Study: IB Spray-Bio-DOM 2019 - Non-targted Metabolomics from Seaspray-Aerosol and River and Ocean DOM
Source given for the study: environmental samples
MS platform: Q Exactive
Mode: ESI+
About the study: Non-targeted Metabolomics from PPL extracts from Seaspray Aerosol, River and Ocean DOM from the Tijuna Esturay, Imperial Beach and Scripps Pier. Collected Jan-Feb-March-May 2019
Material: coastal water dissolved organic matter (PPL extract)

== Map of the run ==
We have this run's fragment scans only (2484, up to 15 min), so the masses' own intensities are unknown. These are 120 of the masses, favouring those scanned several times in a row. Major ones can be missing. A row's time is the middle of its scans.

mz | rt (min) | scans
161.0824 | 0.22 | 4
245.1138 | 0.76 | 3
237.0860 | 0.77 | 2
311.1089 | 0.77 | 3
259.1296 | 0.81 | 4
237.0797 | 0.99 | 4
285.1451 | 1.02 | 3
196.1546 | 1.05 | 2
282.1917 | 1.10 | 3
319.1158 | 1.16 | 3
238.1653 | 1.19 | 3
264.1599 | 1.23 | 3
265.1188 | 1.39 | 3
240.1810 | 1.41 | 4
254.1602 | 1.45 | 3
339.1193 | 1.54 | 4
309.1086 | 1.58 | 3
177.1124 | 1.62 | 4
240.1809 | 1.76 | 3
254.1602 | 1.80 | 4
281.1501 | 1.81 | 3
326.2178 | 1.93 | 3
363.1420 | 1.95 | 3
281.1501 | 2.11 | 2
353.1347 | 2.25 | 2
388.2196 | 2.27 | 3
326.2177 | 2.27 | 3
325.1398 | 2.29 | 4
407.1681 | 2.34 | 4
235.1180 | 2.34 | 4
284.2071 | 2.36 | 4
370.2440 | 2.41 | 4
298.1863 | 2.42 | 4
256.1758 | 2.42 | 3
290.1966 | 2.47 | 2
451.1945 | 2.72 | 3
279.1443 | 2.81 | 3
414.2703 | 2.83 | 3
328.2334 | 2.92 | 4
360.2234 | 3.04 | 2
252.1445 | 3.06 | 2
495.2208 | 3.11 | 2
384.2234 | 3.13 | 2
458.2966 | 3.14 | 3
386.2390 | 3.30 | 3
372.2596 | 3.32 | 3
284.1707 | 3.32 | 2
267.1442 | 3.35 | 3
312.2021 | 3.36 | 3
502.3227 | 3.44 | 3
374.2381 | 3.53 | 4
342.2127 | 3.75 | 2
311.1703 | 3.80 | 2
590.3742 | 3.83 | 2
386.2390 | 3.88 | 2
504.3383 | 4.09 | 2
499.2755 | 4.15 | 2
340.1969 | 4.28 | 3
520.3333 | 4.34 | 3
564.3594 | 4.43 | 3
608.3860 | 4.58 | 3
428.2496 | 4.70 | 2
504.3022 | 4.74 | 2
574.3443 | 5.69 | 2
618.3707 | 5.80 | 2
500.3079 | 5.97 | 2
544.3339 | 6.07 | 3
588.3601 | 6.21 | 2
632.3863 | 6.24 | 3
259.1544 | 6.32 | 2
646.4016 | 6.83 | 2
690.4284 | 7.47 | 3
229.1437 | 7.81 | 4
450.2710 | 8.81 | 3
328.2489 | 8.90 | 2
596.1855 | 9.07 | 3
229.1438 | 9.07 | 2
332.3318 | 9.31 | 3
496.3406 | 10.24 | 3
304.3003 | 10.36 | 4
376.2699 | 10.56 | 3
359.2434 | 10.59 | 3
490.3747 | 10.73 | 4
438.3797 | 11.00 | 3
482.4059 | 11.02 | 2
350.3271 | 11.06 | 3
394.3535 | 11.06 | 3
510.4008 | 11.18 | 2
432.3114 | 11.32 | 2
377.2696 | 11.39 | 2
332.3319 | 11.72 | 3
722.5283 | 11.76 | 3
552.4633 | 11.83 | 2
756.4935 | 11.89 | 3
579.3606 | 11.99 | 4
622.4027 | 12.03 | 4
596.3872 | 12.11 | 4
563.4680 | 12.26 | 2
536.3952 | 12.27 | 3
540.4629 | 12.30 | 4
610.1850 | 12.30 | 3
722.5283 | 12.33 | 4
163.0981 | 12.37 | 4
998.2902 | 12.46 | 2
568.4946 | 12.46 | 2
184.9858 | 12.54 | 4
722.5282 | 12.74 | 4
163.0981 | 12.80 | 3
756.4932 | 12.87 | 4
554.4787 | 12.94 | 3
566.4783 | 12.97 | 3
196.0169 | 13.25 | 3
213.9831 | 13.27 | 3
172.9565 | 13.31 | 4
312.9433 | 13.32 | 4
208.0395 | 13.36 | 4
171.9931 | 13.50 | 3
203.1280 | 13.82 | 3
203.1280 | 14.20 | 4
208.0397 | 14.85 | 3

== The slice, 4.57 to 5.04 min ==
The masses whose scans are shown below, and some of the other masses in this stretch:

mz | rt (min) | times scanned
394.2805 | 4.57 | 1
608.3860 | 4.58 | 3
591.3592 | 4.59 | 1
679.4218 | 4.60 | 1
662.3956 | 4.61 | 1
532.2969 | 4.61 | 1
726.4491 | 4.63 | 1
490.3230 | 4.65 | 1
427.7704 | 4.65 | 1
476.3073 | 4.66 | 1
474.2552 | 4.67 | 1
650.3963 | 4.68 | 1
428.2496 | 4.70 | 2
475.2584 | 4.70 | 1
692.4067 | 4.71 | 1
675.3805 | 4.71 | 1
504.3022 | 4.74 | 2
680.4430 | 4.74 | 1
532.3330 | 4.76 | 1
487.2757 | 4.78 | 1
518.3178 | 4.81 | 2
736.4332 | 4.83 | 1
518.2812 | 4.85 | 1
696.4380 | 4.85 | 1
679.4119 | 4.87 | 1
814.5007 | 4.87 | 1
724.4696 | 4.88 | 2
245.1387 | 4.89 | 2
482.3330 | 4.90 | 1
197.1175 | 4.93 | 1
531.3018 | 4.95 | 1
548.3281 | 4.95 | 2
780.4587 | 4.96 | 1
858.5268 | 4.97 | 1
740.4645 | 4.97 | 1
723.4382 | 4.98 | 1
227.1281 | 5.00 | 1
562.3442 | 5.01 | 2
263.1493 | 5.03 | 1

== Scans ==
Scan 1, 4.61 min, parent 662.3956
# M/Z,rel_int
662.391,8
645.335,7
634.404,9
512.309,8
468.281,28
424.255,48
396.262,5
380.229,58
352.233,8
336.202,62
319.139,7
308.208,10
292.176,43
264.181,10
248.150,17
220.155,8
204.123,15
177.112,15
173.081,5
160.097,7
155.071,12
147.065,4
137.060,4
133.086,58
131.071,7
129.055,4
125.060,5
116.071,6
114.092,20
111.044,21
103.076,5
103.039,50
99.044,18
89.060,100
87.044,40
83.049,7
Low-mass fragments fit 114.092 C6H12NO+, 111.044 C6H7O2+, 103.039 C4H7O3+, 89.060 C4H9O2+, 87.044 C4H7O2+. Candidate ion formulas, none certain: C29H60NO15+ 0.52. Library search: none.

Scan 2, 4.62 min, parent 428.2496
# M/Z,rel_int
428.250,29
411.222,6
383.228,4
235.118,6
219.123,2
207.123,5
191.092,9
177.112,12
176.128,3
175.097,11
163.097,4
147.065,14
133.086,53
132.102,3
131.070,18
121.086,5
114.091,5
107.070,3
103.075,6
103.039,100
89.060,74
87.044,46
Tentative composition C18H38NO10+.

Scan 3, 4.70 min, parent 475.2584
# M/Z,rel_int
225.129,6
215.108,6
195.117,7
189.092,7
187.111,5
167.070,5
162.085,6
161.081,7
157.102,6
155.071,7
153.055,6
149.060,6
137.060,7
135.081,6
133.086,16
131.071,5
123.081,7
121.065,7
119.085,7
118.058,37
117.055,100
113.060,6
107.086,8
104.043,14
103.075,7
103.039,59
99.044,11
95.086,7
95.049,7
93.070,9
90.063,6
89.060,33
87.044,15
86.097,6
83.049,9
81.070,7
Ion C19H40NO12+, likely [M+NH4]+ of C19H36O12; structure open. The selected precursor is its M+1 isotope peak.

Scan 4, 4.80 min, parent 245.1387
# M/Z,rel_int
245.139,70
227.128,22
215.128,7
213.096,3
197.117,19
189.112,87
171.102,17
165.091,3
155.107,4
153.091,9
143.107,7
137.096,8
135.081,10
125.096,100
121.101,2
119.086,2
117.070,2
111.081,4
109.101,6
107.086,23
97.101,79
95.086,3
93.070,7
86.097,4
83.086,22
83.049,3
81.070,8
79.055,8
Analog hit: Diethyl 2-methyl-3-oxosuccinate | CCOC(=O)C(=O)C(C)C(=O)OCC | [M+H]+ | delta +42.0470 | +C3H6. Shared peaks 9, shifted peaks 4. Likely C12H20O5, observed as [M+H]+. The link is tentative.

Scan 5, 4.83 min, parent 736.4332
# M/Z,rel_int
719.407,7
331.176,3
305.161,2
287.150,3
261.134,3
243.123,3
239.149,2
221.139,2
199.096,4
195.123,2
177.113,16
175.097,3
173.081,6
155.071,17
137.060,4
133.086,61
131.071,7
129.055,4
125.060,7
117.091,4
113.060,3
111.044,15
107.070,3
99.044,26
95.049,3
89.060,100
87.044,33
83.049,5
Ion C32H66NO17+, likely [M+NH4]+ of C32H62O17; structure open.
Structure candidates for C32H62O17 [M+NH4]+, most likely first:
OCCOCCOCCOCCOCCOCCOCCOC1COC2C(OCCOCCOCCOCCOCCOCCO)COC12 (in silico) 12%
something else 88%

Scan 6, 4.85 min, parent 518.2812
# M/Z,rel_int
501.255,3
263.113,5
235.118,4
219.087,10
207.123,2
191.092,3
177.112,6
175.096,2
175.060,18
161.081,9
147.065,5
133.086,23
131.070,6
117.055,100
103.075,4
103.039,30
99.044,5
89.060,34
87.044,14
[M+NH4]+ of C21H40O13; best candidate, uncertain: COC(=O)COCCOCCOCCOCCOCCOCCOCCOCCOCC(=O)O. Class: Carboxylic acids and derivatives.
Structure candidates for C21H40O13 [M+NH4]+, most likely first:
COC(=O)COCCOCCOCCOCCOCCOCCOCCOCCOCC(=O)O 65%
something else 35%

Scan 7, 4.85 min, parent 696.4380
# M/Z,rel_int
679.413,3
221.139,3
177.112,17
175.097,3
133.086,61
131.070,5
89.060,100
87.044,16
[M+NH4]+ of C30H62O16, probably HO-PEG15-OH, OCCOCCOCCOCCOCCOCCOCCOCCOCCOCCOCCOCCOCCOCCOCCO. Class: Organooxygen compounds.
Structure candidates for C30H62O16 [M+NH4]+, most likely first:
HO-PEG15-OH, OCCOCCOCCOCCOCCOCCOCCOCCOCCOCCOCCOCCOCCOCCOCCO 89%
something else 11%

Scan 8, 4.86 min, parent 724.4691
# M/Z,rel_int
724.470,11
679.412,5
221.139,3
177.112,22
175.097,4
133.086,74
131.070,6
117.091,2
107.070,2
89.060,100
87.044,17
Tentative composition C32H70NO16+.
Structure candidates for C32H66O16 [M+NH4]+, most likely first:
OCCOCCOCCOCCOCCOCCOCCOCCCCOCCOCCOCCOCCOCCOCCOCCO (in silico) 11%
CCOCCOCCOCCOCCOCCOCCOCCOCCOCCOCCOCCOCCOCCOCCOCCO 4%
something else 85%

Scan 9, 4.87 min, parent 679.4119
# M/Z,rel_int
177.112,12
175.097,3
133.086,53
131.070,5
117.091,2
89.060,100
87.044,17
Appears at about the same time as scan 7, and together they fit one molecule, C30H62O16, as [M+NH4]+ there and [M+H]+ here. [M+H]+ of C30H62O16, probably HO-PEG15-OH, OCCOCCOCCOCCOCCOCCOCCOCCOCCOCCOCCOCCOCCOCCOCCO. Class: Organooxygen compounds.
Structure candidates for C30H62O16 [M+H]+, most likely first:
HO-PEG15-OH, OCCOCCOCCOCCOCCOCCOCCOCCOCCOCCOCCOCCOCCOCCOCCO 86%
something else 14%

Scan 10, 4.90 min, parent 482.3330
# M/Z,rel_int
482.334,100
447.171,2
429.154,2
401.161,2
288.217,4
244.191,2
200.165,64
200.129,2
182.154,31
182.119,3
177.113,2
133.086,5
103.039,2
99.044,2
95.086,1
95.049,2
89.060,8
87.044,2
Ion C23H48NO9+, likely [M+H]+ of C23H47NO9; structure open.
Structure candidates for C23H47NO9 [M+H]+, most likely first:
O=C(CCCCCCCCO)NCCOCCOCCOCCOCCOCCOCCO (in silico) 14%
O=C(O)CCCCCCCCNCCOCCOCCOCCOCCOCCOCCO (in silico) 3%
something else 83%

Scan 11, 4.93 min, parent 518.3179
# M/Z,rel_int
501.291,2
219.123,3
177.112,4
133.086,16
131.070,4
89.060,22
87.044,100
Ion C22H48NO12+, likely [M+NH4]+ of C22H44O12; structure open.
Structure candidates for C22H44O12 [M+NH4]+, most likely first:
CC(=O)OCCOCCOCCOCCOCCOCCOCCOCCOCCOCCO (in silico) 21%
COC(=O)CCOCCOCCOCCOCCOCCOCCOCCOCCOCCO 3%
something else 76%

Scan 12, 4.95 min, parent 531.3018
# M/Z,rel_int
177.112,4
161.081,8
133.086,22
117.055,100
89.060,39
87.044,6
[M+H]+ of C23H46O13; best candidate, uncertain: COC(=O)COCCOCCOCCOCCOCCOCCOCCOCCOCCOCCO. Class: Carboxylic acids and derivatives.
Structure candidates for C23H46O13 [M+H]+, most likely first:
COC(=O)COCCOCCOCCOCCOCCOCCOCCOCCOCCOCCO 68%
O=C(O)CCOCCOCCOCCOCCOCCOCCOCCOCCOCCOCCO 3%
something else 29%

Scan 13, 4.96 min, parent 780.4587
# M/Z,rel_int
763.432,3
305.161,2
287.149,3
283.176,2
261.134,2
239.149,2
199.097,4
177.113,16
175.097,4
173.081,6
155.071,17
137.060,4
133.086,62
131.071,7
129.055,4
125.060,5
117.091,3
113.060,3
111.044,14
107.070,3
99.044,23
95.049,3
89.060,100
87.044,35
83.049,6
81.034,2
Low-mass fragments fit 155.071 C8H11O3+, 111.044 C6H7O2+, 99.044 C5H7O2+, 89.060 C4H9O2+, 87.044 C4H7O2+. Formula: undetermined. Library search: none.

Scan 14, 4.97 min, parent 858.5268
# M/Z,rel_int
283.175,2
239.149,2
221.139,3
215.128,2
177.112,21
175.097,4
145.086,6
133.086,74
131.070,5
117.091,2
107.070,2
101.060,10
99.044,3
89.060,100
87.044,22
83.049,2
Tentative composition C37H80NO20+.

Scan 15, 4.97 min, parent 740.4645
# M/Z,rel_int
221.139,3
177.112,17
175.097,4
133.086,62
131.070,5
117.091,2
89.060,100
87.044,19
[M+NH4]+ of C32H66O17, probably HO-PEG16-OH, OCCOCCOCCOCCOCCOCCOCCOCCOCCOCCOCCOCCOCCOCCOCCOCCO. Class: Organooxygen compounds.
Structure candidates for C32H66O17 [M+NH4]+, most likely first:
HO-PEG16-OH, OCCOCCOCCOCCOCCOCCOCCOCCOCCOCCOCCOCCOCCOCCOCCOCCO 84%
something else 16%

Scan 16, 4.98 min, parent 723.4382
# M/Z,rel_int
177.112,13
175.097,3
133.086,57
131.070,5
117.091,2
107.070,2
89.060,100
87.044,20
Elutes with scan 15, and together they fit one molecule, C32H66O17, as [M+NH4]+ there and [M+H]+ here. Best structure, with high confidence: HO-PEG16-OH, OCCOCCOCCOCCOCCOCCOCCOCCOCCOCCOCCOCCOCCOCCOCCOCCO (C32H66O17, [M+H]+). Class: Organooxygen compounds.
Structure candidates for C32H66O17 [M+H]+, most likely first:
HO-PEG16-OH, OCCOCCOCCOCCOCCOCCOCCOCCOCCOCCOCCOCCOCCOCCOCCOCCO 95%
something else 5%

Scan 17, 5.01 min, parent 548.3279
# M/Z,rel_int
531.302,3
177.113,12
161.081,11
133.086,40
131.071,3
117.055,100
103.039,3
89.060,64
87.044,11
Appears at about the same time as scan 12, and the two masses fit one molecule, C23H46O13, as [M+H]+ there and [M+NH4]+ here. [M+NH4]+ of C23H46O13, probably COC(=O)COCCOCCOCCOCCOCCOCCOCCOCCOCCOCCO.
Structure candidates for C23H46O13 [M+NH4]+, most likely first:
COC(=O)COCCOCCOCCOCCOCCOCCOCCOCCOCCOCCO 73%
O=C(O)CCOCCOCCOCCOCCOCCOCCOCCOCCOCCOCCO 4%
something else 23%

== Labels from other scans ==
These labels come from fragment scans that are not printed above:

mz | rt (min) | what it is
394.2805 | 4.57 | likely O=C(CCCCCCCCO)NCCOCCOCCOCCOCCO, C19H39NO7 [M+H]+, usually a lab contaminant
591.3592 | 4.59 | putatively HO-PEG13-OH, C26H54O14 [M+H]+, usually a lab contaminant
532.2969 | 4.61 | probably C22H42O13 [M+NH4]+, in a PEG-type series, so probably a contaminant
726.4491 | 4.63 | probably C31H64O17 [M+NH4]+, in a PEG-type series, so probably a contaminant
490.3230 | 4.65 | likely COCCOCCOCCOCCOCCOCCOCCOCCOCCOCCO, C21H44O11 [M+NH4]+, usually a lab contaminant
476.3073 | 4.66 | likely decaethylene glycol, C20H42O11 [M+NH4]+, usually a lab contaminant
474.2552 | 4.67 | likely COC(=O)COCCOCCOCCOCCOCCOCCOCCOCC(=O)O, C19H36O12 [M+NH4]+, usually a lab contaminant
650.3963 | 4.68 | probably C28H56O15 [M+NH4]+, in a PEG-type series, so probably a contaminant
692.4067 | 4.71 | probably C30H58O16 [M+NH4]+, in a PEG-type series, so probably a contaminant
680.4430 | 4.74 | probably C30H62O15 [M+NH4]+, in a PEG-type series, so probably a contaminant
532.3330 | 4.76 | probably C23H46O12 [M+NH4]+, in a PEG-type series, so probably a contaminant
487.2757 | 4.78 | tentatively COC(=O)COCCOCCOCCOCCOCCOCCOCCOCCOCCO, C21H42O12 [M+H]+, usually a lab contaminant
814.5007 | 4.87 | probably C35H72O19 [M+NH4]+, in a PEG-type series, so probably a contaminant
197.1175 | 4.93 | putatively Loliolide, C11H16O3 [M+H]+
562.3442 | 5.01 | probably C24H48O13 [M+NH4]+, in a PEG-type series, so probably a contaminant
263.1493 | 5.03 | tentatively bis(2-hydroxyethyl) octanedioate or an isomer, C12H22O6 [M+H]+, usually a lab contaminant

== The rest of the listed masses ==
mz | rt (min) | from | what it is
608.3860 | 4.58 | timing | probably [M+NH4]+ of the molecule that gives 591.3592 (putatively HO-PEG13-OH), usually a lab contaminant
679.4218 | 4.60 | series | likely a PEG-type polymer or detergent, one of a series 44.026 Da apart in neutral mass
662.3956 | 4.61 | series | likely a PEG-type polymer or detergent, one of a series 44.026 Da apart in neutral mass
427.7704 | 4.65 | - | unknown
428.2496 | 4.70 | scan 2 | tentatively C18H38NO10+, in a PEG-type series, so probably a contaminant
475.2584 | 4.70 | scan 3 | perhaps an isotope peak of C19H40NO12+
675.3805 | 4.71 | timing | probably [M+H]+ of the molecule that gives 692.4067 (C30H58O16), in a PEG-type series, so probably a contaminant
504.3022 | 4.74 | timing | probably [M+NH4]+ of the molecule that gives 487.2757 (tentatively COC(=O)COCCOCCOCCOCCOCCOCCOCCOCCOCCO), usually a lab contaminant
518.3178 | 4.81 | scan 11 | probably C22H44O12 [M+NH4]+, in a PEG-type series, so probably a contaminant
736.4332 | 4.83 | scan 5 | probably C32H62O17 [M+NH4]+, in a PEG-type series, so probably a contaminant
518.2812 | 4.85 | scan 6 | tentatively COC(=O)COCCOCCOCCOCCOCCOCCOCCOCCOCC(=O)O, C21H40O13 [M+NH4]+, usually a lab contaminant
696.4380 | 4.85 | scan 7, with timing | probably [M+NH4]+ of the molecule that gives 679.4119 (likely HO-PEG15-OH), usually a lab contaminant
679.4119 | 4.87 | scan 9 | likely HO-PEG15-OH, C30H62O16 [M+H]+, usually a lab contaminant
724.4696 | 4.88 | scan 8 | tentatively C32H70NO16+, in a PEG-type series, so probably a contaminant
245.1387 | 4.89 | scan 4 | probably C12H20O5 [M+H]+, in a PEG-type series, so probably a contaminant
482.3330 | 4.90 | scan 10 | probably C23H47NO9 [M+H]+
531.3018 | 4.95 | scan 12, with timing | probably [M+H]+ of the molecule that gives 548.3281 (likely COC(=O)COCCOCCOCCOCCOCCOCCOCCOCCOCCOCCO), usually a lab contaminant
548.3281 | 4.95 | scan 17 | likely COC(=O)COCCOCCOCCOCCOCCOCCOCCOCCOCCOCCO, C23H46O13 [M+NH4]+, usually a lab contaminant
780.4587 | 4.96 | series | likely a PEG-type polymer or detergent, one of a series 44.026 Da apart in neutral mass
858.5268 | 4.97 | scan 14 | tentatively C37H80NO20+, in a PEG-type series, so probably a contaminant
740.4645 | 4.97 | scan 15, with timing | probably [M+NH4]+ of the molecule that gives 723.4382 (HO-PEG16-OH), usually a lab contaminant
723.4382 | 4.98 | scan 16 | HO-PEG16-OH, C32H66O17 [M+H]+, usually a lab contaminant
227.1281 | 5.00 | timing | probably [M+H-2H2O]+ of the molecule that gives 263.1493 (tentatively bis(2-hydroxyethyl) octanedioate or an isomer), usually a lab contaminant

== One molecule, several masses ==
- At 4.59 min, 2 masses probably come from one molecule, putatively HO-PEG13-OH (C26H54O14), usually a lab contaminant: 591.3592 [M+H]+ and 608.3860 [M+NH4]+.
- At 4.71 min, 2 masses probably come from one molecule, C30H58O16, in a PEG-type series, so probably a contaminant: 692.4067 [M+NH4]+ and 675.3805 [M+H]+.
- At 4.78 min, 2 masses probably come from one molecule, tentatively COC(=O)COCCOCCOCCOCCOCCOCCOCCOCCOCCO (C21H42O12), usually a lab contaminant: 487.2757 [M+H]+ and 504.3022 [M+NH4]+.
- At 4.87 min, 2 masses probably come from one molecule, likely HO-PEG15-OH (C30H62O16), usually a lab contaminant: 679.4119 [M+H]+ and 696.4380 [M+NH4]+.
- At 4.95 min, 2 masses probably come from one molecule, likely COC(=O)COCCOCCOCCOCCOCCOCCOCCOCCOCCOCCO (C23H46O13), usually a lab contaminant: 548.3281 [M+NH4]+ and 531.3018 [M+H]+.
- At 4.98 min, 2 masses probably come from one molecule, HO-PEG16-OH (C32H66O17), usually a lab contaminant: 723.4382 [M+H]+ and 740.4645 [M+NH4]+.
- At 5.03 min, 2 masses probably come from one molecule, tentatively bis(2-hydroxyethyl) octanedioate or an isomer (C12H22O6), usually a lab contaminant: 263.1493 [M+H]+ and 227.1281 [M+H-2H2O]+.